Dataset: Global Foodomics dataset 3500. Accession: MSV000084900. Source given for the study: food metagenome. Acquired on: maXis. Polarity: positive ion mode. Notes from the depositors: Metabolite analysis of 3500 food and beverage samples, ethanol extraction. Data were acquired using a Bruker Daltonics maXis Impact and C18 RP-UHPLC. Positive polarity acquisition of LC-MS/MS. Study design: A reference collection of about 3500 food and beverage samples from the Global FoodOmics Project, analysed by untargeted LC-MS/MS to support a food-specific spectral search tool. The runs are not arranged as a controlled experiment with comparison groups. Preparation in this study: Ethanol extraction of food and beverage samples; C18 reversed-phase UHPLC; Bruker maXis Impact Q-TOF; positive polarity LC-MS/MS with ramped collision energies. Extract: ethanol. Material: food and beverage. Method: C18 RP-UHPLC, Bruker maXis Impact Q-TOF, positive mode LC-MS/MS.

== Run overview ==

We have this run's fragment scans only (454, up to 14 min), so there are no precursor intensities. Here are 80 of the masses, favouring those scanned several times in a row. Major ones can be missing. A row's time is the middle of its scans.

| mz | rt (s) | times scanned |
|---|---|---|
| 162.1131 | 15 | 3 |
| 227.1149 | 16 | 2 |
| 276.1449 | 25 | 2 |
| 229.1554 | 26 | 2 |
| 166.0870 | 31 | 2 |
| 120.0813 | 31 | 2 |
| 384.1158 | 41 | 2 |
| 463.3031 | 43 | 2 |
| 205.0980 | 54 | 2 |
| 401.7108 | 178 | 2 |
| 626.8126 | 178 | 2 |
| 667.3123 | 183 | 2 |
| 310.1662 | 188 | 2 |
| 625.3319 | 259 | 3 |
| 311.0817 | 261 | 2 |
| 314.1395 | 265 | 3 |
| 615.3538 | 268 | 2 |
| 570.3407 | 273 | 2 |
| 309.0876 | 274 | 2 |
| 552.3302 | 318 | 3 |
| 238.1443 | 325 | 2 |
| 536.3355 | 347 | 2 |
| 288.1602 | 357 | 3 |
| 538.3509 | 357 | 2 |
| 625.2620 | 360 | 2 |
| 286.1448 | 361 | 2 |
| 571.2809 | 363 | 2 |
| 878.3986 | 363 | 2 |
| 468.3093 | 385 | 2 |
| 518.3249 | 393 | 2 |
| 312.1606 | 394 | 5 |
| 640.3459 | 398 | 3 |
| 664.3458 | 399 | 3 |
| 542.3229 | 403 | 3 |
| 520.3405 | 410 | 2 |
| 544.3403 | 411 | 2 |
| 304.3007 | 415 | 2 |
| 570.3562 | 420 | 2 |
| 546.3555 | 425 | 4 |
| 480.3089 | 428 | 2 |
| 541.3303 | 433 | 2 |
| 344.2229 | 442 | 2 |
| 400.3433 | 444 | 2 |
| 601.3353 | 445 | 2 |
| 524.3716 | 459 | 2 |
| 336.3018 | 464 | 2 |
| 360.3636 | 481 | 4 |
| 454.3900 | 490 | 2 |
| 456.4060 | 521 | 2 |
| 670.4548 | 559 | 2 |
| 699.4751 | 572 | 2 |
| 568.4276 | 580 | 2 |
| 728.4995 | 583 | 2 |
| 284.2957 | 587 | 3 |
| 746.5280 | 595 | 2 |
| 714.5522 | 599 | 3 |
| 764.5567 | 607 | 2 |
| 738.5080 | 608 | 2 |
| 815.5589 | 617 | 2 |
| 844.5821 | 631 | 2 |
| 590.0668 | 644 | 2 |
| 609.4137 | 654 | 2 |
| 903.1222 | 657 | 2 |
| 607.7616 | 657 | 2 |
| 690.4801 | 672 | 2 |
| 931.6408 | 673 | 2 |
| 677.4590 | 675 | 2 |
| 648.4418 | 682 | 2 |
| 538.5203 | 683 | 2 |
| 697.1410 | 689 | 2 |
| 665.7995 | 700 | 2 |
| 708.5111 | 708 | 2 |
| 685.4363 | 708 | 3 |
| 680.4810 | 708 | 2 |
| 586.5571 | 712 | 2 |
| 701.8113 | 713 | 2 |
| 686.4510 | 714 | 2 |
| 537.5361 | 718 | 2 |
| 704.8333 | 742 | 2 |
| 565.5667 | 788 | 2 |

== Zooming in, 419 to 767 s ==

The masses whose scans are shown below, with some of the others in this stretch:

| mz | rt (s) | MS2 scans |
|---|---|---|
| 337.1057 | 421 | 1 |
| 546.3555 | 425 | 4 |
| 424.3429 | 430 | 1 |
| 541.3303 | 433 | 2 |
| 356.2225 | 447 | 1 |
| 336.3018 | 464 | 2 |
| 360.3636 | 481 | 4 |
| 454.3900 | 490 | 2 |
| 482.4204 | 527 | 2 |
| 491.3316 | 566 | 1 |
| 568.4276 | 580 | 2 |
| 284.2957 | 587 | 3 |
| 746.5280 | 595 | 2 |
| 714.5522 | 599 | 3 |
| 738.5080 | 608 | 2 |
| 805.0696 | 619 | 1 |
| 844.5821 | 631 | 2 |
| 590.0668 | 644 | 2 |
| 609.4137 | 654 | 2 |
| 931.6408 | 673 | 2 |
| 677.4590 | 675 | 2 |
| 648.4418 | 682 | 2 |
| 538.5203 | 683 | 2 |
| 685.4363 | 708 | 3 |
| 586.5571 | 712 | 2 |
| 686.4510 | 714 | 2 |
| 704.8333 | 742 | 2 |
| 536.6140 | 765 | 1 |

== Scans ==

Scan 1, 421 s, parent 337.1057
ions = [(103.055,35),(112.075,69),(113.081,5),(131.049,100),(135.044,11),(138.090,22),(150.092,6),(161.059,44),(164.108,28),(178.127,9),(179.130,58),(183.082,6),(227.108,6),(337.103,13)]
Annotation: Tentative composition C20H17O5+. This scan alone may not settle the call.

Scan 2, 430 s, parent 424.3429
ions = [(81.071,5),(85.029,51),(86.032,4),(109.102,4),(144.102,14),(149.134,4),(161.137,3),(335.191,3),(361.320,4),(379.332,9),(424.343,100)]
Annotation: Composition C25H46NO4+; not identified further. Estimated probability 1.00. Class: Fatty Acyls.
Assigned peaks: m/z 81.071 C6H9+; m/z 85.029 C4H5O2+; m/z 109.102 C8H13+; m/z 144.102 C7H14NO2+; m/z 424.343 C25H46NO4+ (precursor)

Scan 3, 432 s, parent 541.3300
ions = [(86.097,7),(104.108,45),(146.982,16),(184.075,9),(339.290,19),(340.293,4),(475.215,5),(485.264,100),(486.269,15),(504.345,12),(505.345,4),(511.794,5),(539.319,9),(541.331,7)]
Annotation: Fragments with one fitting formula: 104.108 C5H14NO+, 86.097 C5H12N+. Often a marker: 104.108 (choline); isomers are possible.

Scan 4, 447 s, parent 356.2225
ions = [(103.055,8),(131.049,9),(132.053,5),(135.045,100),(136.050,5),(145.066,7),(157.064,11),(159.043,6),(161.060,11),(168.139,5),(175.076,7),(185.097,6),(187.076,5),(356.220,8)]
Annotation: Composition C22H30NO3+; not identified further. Estimated probability 1.00. Class: Benzodioxoles.
Assigned peaks: m/z 103.055 C8H7+; m/z 131.049 C9H7O+; m/z 135.045 C8H7O2+; m/z 145.066 C10H9O+; m/z 161.060 C10H9O2+; m/z 168.139 C10H18NO+; m/z 175.076 C11H11O2+; m/z 185.097 C13H13O+; m/z 187.076 C12H11O2+; m/z 356.220 C22H30NO3+ (precursor)

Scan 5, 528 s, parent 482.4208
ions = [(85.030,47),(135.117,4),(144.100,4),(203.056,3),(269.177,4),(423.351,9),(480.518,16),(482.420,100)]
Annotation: Composition C29H56NO4+; not identified further. Estimated probability 0.93. Class: Fatty Acyls.
Assigned peaks: m/z 85.030 C4H5O2+; m/z 135.117 C10H15+; m/z 269.177 C15H25O4+; m/z 423.351 C26H47O4+; m/z 482.420 C29H56NO4+ (precursor)

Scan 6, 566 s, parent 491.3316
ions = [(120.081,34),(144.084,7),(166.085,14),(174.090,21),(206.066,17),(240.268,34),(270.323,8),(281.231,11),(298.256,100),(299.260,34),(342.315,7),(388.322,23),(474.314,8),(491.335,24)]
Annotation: Likely formula C28H46N2O3S ([M+H]+, ion C28H47N2O3S+). Estimated probability 0.98. Class: Carboxylic acids and derivatives.
Candidates for C28H46N2O3S [M+H]+, with the chance of each: CCCCCCCCCCCCCCCC1NC(C(=O)NC(Cc2ccccc2)C(=O)O)CS1 (in silico), p=0.19; none of these, p=0.81
Assigned peaks: m/z 120.081 C8H10N+; m/z 281.231 C18H33S+; m/z 298.256 C21H32N+; m/z 388.322 C25H42NO2+; m/z 491.335 C28H47N2O3S+ (precursor)

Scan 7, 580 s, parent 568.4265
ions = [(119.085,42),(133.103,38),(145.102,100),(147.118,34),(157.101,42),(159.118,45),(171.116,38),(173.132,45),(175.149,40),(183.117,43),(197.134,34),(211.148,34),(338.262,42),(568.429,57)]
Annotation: Fragments with one fitting formula: 159.118 C12H15+, 157.101 C12H13+, 147.118 C11H15+, 145.102 C11H13+, 119.085 C9H11+.

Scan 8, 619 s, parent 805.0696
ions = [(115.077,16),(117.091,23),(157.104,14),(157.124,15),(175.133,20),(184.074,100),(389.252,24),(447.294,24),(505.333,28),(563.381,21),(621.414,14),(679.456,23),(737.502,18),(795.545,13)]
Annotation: Unknown.

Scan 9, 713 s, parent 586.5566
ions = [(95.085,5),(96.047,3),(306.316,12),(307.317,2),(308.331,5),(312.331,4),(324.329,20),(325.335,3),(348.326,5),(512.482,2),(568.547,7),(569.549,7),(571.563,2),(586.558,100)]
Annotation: Probably Cer 39:3;O2, C39H73NO3, as [M+H-H2O]+. Estimated probability 0.77.
Assigned peaks: m/z 95.085 C7H11+; m/z 306.316 C21H40N+; m/z 324.329 C21H42NO+; m/z 348.326 C23H42NO+; m/z 568.547 C39H70NO+; m/z 586.558 C39H72NO2+ (precursor)

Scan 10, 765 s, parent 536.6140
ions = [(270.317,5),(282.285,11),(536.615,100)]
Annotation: Tentative composition C37H78N+. This scan alone may not settle the call.

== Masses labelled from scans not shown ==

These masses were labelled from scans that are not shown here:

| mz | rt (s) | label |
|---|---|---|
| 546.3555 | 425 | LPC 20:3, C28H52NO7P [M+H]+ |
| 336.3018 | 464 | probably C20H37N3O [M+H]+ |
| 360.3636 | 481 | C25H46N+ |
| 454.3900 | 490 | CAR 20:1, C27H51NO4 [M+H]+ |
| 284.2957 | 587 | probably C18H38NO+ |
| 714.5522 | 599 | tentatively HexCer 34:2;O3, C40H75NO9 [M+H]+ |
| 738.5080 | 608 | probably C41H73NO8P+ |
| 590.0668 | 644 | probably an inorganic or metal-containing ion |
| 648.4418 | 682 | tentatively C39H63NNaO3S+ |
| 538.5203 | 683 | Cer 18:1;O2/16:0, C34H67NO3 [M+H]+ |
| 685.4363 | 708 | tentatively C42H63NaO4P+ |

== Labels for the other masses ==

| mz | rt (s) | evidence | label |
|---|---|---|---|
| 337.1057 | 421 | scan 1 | tentatively C20H17O5+ |
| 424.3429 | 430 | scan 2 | C25H46NO4+ |
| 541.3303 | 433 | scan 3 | not assigned |
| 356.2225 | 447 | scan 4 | C22H30NO3+ |
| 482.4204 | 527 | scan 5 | C29H56NO4+ |
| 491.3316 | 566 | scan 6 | probably C28H46N2O3S [M+H]+ |
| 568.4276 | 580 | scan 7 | not assigned |
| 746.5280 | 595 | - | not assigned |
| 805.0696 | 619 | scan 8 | not assigned |
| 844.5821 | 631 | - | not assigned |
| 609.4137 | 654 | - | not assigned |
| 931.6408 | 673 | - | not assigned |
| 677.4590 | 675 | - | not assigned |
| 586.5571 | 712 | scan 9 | likely Cer 39:3;O2, C39H73NO3 [M+H-H2O]+ |
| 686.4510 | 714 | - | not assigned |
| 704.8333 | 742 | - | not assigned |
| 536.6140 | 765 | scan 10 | tentatively C37H78N+ |